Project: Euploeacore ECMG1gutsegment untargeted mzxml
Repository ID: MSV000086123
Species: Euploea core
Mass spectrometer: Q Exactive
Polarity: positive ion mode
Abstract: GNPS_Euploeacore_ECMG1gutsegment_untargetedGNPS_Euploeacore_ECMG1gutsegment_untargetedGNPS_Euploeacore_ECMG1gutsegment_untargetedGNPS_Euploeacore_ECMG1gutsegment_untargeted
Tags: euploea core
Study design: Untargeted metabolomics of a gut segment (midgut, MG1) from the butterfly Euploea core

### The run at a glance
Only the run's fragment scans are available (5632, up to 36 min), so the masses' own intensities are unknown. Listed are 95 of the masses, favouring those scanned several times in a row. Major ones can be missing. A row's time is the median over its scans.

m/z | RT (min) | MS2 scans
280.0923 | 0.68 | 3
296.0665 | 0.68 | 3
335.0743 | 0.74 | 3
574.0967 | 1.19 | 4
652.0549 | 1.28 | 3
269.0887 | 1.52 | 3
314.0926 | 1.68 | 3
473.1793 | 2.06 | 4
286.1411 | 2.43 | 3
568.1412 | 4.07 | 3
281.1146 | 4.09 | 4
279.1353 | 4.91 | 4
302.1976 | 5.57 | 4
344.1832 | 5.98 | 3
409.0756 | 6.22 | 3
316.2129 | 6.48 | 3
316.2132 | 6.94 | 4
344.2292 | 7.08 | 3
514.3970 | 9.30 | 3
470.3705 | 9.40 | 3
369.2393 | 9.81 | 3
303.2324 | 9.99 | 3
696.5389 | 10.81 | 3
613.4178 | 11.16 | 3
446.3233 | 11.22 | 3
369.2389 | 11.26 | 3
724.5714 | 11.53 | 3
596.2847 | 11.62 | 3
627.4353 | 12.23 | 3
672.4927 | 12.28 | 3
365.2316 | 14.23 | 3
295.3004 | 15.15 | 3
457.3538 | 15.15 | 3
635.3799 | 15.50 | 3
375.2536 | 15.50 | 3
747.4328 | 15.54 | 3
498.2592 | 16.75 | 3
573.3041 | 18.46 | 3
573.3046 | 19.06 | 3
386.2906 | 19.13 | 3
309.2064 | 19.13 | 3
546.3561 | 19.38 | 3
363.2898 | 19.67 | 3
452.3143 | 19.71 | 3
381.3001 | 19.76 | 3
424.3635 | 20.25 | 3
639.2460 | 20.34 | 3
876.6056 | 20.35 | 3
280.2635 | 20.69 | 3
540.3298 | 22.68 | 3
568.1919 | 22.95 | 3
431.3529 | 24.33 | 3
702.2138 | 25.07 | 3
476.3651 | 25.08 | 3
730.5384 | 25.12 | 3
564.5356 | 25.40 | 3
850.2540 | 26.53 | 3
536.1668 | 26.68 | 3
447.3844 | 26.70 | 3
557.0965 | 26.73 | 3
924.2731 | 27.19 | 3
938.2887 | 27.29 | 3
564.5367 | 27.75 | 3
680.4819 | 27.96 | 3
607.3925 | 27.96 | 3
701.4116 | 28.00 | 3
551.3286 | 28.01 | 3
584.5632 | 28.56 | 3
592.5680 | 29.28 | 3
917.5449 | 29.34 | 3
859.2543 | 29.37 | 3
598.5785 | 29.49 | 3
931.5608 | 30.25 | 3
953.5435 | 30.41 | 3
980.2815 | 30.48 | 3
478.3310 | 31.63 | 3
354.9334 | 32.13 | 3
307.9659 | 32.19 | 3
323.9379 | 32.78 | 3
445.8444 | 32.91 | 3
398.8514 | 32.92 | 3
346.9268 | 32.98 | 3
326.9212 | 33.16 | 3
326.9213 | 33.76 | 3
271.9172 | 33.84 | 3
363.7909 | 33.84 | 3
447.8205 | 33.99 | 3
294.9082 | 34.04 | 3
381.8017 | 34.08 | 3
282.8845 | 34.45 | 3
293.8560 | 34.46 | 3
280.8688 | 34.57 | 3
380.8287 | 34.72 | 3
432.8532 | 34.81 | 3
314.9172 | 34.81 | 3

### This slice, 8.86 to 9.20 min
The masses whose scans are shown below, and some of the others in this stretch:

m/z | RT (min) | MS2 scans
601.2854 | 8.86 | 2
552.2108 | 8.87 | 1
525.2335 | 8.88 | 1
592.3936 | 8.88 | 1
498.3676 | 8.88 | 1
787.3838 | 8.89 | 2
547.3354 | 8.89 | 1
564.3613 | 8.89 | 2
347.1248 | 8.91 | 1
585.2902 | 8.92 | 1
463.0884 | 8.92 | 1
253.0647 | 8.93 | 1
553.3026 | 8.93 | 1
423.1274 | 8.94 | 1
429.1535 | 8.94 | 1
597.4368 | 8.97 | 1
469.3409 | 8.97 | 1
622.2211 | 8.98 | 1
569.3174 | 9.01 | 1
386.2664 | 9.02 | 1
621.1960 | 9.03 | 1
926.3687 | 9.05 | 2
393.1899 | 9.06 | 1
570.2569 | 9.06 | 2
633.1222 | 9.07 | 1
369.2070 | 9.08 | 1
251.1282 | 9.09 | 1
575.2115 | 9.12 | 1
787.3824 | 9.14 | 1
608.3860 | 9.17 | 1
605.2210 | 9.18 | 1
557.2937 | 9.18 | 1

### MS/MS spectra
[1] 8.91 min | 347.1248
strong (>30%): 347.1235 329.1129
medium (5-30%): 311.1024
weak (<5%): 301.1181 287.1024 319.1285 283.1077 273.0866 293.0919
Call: C17H19N2O6+; most likely C17H18N2O6 as [M+H]+. No structure assigned.
Ranked candidates for C17H18N2O6 [M+H]+:
  21% O=Cc1cc(CCC(=O)O)c(Cc2[nH]c(C=O)cc2CCC(=O)O)[nH]1
  79% not listed
Assigned peaks:
  287.1024 C15H15N2O4+
  301.1181 C16H17N2O4+
  311.1024 C17H15N2O4+
  329.1129 C17H17N2O5+
  347.1235 precursor

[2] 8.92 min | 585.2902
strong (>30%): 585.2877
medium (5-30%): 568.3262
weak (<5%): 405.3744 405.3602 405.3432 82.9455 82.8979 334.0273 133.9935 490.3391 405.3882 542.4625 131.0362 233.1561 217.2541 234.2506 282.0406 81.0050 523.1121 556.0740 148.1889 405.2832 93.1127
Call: Best ion formula, uncertain: C24H50KO13+. This ion alone may not settle the call.

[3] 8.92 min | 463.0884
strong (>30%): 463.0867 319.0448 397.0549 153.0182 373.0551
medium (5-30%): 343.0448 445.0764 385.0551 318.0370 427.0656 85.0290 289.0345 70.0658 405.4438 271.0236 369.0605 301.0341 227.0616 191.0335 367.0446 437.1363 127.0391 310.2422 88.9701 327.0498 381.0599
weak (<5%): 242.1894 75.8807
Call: Tentative formulas, best first: C22H15N4O8+ 0.11. Low-mass fragments fit 127.0391 C6H7O3+, 85.0290 C4H5O2+, 70.0658 C4H8N+.

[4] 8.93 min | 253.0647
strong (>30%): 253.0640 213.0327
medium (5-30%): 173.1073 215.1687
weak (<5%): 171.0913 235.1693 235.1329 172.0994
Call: Tentative formulas, best first: C11H13N2O3S+ 0.90. The first would be C11H12N2O3S as [M+H]+. Assuming C11H13N2O3S+: fragment formulas: 213.0327 C8H9N2O3S+, 173.1073 C11H13N2+. Mass differences fit SO3 to 173.1073.

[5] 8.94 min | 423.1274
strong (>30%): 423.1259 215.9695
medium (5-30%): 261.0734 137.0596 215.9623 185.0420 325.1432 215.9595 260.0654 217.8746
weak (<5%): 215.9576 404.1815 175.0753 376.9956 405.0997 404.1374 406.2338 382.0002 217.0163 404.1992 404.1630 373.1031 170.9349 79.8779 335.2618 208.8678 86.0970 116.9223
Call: Best ion formula, uncertain: C18H24NaO10+.

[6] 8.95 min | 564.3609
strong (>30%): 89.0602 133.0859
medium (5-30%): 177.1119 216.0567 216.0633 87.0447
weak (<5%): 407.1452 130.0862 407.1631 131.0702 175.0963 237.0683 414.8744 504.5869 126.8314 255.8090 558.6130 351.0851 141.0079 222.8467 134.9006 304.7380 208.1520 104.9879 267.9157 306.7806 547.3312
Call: Tentative: dodecaethylene glycol (C24H50O13, [M+NH4]+), C(COCCOCCO)OCCOCCOCCOCCOCCOCCOCCOCCOCCO, or a close isomer. (Organic oxygen compounds / Organooxygen compounds).
Assigned peaks:
  87.0447 C4H7O2+
  89.0602 C4H9O2+
  131.0702 C6H11O3+
  133.0859 C6H13O3+
  175.0963 C8H15O4+
  177.1119 C8H17O4+
  547.3312 C24H51O13+

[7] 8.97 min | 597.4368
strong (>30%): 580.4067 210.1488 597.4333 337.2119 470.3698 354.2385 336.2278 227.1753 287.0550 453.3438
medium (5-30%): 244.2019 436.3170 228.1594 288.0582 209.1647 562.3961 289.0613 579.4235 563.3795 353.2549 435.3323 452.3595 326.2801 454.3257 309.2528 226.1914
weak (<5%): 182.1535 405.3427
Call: C30H57N6O6+; most likely C30H56N6O6 as [M+H]+. No structure assigned. Likely class: Fatty Acyls.
Ranked candidates for C30H56N6O6 [M+H]+:
  14% NC(=O)CCCCC(=O)NCCCCCCNC(=O)CCCCC(=O)NCCCCCCNC(=O)CCCCC(N)=O (in silico)
  86% not listed
Assigned peaks:
  182.1535 C11H20NO+
  209.1647 C12H21N2O+
  210.1488 C12H20NO2+
  226.1914 C12H24N3O+
  227.1753 C12H23N2O2+
  228.1594 C12H22NO3+
  244.2019 C12H26N3O2+
  287.0550 C15H11O6+
  326.2801 C18H36N3O2+
  336.2278 C18H30N3O3+
  337.2119 C18H29N2O4+
  353.2549 C18H33N4O3+
  354.2385 C18H32N3O4+
  405.3427 C20H45N4O4+
  435.3323 C24H43N4O3+
  436.3170 C24H42N3O4+
  452.3595 C24H46N5O3+
  453.3438 C24H45N4O4+
  470.3698 C24H48N5O4+
  562.3961 C30H52N5O5+
  579.4235 C30H55N6O5+
  580.4067 C30H54N5O6+
  597.4333 precursor

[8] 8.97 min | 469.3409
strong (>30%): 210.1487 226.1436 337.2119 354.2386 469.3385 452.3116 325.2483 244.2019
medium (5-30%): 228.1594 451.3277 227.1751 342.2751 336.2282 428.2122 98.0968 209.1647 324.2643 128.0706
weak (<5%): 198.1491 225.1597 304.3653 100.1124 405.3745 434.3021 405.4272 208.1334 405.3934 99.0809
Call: C24H45N4O5+; most likely C24H44N4O5 as [M+H]+. No structure assigned. Likely class: Fatty Acyls.
Assigned peaks:
  98.0968 C6H12N+
  128.0706 C6H10NO2+
  209.1647 C12H21N2O+
  210.1487 C12H20NO2+
  226.1436 C12H20NO3+
  227.1751 C12H23N2O2+
  228.1594 C12H22NO3+
  244.2019 C12H26N3O2+
  324.2643 C18H34N3O2+
  325.2483 C18H33N2O3+
  336.2282 C18H30N3O3+
  337.2119 C18H29N2O4+
  342.2751 C18H36N3O3+
  354.2386 C18H32N3O4+
  451.3277 C24H43N4O4+
  452.3116 C24H42N3O5+
  469.3385 precursor

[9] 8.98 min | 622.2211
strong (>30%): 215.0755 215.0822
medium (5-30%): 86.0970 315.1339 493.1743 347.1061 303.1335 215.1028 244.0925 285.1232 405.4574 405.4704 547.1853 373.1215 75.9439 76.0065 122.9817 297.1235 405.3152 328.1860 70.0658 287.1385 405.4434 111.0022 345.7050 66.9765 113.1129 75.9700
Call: Low-mass fragments fit 86.0970 C5H12N+, 70.0658 C4H8N+.

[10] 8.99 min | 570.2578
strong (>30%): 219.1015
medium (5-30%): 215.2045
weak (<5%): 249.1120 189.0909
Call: Tentatively 5'-Methoxyisolariciresinol 3alpha-O-beta-glucopyranoside, COc1cc2c(cc1O)C(c1cc(OC)c(O)c(OC)c1)C(COC1OC(CO)C(O)C(O)C1O)C(CO)C2 or a related isomer (C27H36O12, [M+NH4]+).
Assigned peaks:
  219.1015 C13H15O3+
  249.1120 C14H17O4+

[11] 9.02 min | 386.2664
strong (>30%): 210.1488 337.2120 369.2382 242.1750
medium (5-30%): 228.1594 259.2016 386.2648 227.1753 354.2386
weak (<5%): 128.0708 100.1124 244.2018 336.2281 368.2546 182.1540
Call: C19H36N3O5+; most likely C19H35N3O5 as [M+H]+. No structure assigned.
Assigned peaks:
  100.1124 C6H14N+
  128.0708 C6H10NO2+
  210.1488 C12H20NO2+
  227.1753 C12H23N2O2+
  228.1594 C12H22NO3+
  242.1750 C13H24NO3+
  259.2016 C13H27N2O3+
  337.2120 C18H29N2O4+
  354.2386 C18H32N3O4+
  369.2382 C19H33N2O5+
  386.2648 precursor

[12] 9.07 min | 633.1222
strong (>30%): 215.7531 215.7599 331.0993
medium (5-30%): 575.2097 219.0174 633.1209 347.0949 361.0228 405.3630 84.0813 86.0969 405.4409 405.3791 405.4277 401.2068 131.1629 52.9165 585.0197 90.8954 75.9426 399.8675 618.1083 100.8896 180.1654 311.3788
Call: Low-mass fragments fit 86.0969 C5H12N+, 84.0813 C5H10N+.

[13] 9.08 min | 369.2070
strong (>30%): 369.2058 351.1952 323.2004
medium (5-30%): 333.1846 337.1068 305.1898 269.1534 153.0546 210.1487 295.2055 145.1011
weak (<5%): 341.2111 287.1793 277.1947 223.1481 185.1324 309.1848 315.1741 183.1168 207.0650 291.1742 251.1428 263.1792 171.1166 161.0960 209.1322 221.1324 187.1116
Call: Ion formula C23H29O4+; adduct and structure open.
Assigned peaks:
  145.1011 C11H13+
  153.0546 C8H9O3+
  161.0960 C11H13O+
  171.1166 C13H15+
  183.1168 C14H15+
  185.1324 C14H17+
  187.1116 C13H15O+
  207.0650 C11H11O4+
  209.1322 C16H17+
  221.1324 C17H17+
  223.1481 C17H19+
  251.1428 C18H19O+
  263.1792 C20H23+
  269.1534 C18H21O2+
  277.1947 C21H25+
  287.1793 C22H23+
  291.1742 C21H23O+
  295.2055 C21H27O+
  305.1898 C22H25O+
  309.1848 C21H25O2+
  315.1741 C23H23O+
  323.2004 C22H27O2+
  333.1846 C23H25O2+
  341.2111 C22H29O3+
  351.1952 C23H27O3+
  369.2058 precursor

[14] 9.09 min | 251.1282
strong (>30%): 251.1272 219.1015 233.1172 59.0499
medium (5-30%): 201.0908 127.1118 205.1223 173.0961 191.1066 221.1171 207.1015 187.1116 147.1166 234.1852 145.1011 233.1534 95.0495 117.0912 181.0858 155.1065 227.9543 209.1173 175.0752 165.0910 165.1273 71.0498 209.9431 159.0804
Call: C14H19O4+; most likely C14H18O4 as [M+H]+. No structure assigned.
Assigned peaks:
  59.0499 C3H7O+
  71.0498 C4H7O+
  95.0495 C6H7O+
  117.0912 C6H13O2+
  127.1118 C8H15O+
  145.1011 C11H13+
  147.1166 C11H15+
  155.1065 C9H15O2+
  159.0804 C11H11O+
  165.0910 C10H13O2+
  165.1273 C11H17O+
  173.0961 C12H13O+
  175.0752 C11H11O2+
  181.0858 C10H13O3+
  187.1116 C13H15O+
  191.1066 C12H15O2+
  201.0908 C13H13O2+
  205.1223 C13H17O2+
  207.1015 C12H15O3+
  209.1173 C12H17O3+
  219.1015 C13H15O3+
  221.1171 C13H17O3+
  233.1172 C14H17O3+
  251.1272 precursor

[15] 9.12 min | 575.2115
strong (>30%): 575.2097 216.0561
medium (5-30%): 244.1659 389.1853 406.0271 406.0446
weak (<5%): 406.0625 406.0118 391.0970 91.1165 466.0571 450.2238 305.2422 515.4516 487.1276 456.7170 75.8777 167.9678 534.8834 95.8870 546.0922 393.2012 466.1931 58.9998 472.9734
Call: Elutes with scan 10, and together they fit one molecule, C27H36O12, as [M+NH4]+ there and [M+Na]+ here. The ion is then C27H36NaO12+.

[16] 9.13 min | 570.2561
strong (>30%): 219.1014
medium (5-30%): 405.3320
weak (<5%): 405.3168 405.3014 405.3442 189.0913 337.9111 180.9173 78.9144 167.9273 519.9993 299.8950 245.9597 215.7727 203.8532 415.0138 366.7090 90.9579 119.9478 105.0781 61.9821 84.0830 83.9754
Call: C27H40NO12+; most likely C27H36O12 as [M+NH4]+. No structure assigned.
Ranked candidates for C27H36O12 [M+NH4]+:
  9% COc1cc2c(cc1OC1OC(CO)C(O)C(O)C1O)C(c1cc(OC)c(O)c(OC)c1)C(CO)C(CO)C2
  8% 5'-Methoxyisolariciresinol 3alpha-O-beta-glucopyranoside, COc1cc2c(cc1O)C(c1cc(OC)c(O)c(OC)c1)C(COC1OC(CO)C(O)C(O)C1O)C(CO)C2
  5% COc1cc2c(cc1O)C(c1cc(OC)c(O)c(OC)c1)C(CO)C(COC1OC(CO)C(O)C(O)C1O)C2
  78% not listed
Assigned peaks:
  189.0913 C12H13O2+
  219.1014 C13H15O3+

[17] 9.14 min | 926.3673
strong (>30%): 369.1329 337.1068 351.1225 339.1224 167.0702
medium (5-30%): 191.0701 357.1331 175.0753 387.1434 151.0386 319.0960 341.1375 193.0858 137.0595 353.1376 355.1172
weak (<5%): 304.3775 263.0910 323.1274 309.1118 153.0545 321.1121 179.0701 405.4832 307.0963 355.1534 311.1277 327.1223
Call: C43H60NO21+; most likely C43H56O21 as [M+NH4]+. No structure assigned.
Assigned peaks:
  137.0595 C8H9O2+
  151.0386 C8H7O3+
  153.0545 C8H9O3+
  167.0702 C9H11O3+
  175.0753 C11H11O2+
  191.0701 C11H11O3+
  193.0858 C11H13O3+
  263.0910 C14H15O5+
  309.1118 C19H17O4+
  319.0960 C20H15O4+
  321.1121 C20H17O4+
  323.1274 C20H19O4+
  337.1068 C20H17O5+
  339.1224 C20H19O5+
  341.1375 C20H21O5+
  351.1225 C21H19O5+
  353.1376 C21H21O5+
  355.1172 C20H19O6+
  357.1331 C20H21O6+
  369.1329 C21H21O6+
  387.1434 C21H23O7+

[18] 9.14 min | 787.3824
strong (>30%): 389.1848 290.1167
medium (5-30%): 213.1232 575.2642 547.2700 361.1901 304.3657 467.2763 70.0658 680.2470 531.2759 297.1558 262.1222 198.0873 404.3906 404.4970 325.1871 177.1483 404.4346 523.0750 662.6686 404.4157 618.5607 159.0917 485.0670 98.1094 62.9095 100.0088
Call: Best ion formula, uncertain: C37H55N8O9S+.
Assigned peaks:
  70.0658 C4H8N+
  159.0917 C10H11N2+
  177.1483 C9H21O3+
  198.0873 C8H12N3O3+
  213.1232 C10H17N2O3+
  404.3906 C27H50NO+
  485.0670 C22H17N2O9S+

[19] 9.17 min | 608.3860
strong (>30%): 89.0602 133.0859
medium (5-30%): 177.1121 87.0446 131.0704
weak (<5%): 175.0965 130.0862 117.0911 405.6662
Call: Tentative: HO-PEG13-OH (C26H54O14, [M+NH4]+), OCCOCCOCCOCCOCCOCCOCCOCCOCCOCCOCCOCCOCCO, or a close isomer.
Assigned peaks:
  87.0446 C4H7O2+
  89.0602 C4H9O2+
  117.0911 C6H13O2+
  133.0859 C6H13O3+
  177.1121 C8H17O4+

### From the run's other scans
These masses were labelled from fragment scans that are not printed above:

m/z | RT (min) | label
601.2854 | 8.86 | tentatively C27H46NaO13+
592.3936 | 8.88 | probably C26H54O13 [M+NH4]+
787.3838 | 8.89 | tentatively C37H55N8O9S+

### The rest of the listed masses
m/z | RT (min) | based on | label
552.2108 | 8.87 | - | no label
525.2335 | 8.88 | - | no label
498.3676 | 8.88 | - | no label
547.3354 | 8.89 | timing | probably [M+H]+ of the molecule that gives 564.3613 (tentatively dodecaethylene glycol or an isomer), usually a lab contaminant
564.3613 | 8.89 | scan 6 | tentatively dodecaethylene glycol or an isomer, C24H50O13 [M+NH4]+, usually a lab contaminant
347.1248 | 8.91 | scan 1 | probably C17H18N2O6 [M+H]+
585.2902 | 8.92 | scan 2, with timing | probably [M+K]+ of the molecule that gives 564.3613 (tentatively dodecaethylene glycol or an isomer), usually a lab contaminant
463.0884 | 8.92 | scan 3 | no label
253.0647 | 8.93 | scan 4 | no label
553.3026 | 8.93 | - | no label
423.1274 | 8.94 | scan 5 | tentatively C18H24NaO10+
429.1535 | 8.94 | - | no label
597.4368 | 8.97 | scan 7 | probably C30H56N6O6 [M+H]+
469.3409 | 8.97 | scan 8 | probably C24H44N4O5 [M+H]+
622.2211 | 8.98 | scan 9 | no label
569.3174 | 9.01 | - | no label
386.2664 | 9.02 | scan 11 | probably C19H35N3O5 [M+H]+
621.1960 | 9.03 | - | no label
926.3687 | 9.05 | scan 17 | probably C43H56O21 [M+NH4]+
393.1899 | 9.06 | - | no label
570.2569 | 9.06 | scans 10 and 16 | tentatively 5'-Methoxyisolariciresinol 3alpha-O-beta-glucopyranoside or an isomer, C27H36O12 [M+NH4]+
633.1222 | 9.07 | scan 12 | no label
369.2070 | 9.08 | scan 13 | C23H29O4+
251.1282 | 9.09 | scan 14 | probably C14H18O4 [M+H]+
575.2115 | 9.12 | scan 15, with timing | probably [M+Na]+ of the molecule that gives 570.2569 (C27H36O12)
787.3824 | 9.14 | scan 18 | tentatively C37H55N8O9S+
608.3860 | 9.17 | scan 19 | tentatively HO-PEG13-OH or an isomer, C26H54O14 [M+NH4]+, usually a lab contaminant
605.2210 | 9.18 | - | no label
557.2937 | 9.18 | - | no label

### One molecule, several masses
- At 8.89 min, 3 masses probably come from one molecule, tentatively dodecaethylene glycol or an isomer (C24H50O13), usually a lab contaminant: 564.3613 [M+NH4]+, 547.3354 [M+H]+ and 585.2902 [M+K]+.
- At 9.06 min, 2 masses probably come from one molecule, tentatively 5'-Methoxyisolariciresinol 3alpha-O-beta-glucopyranoside or an isomer (C27H36O12): 570.2569 [M+NH4]+ and 575.2115 [M+Na]+.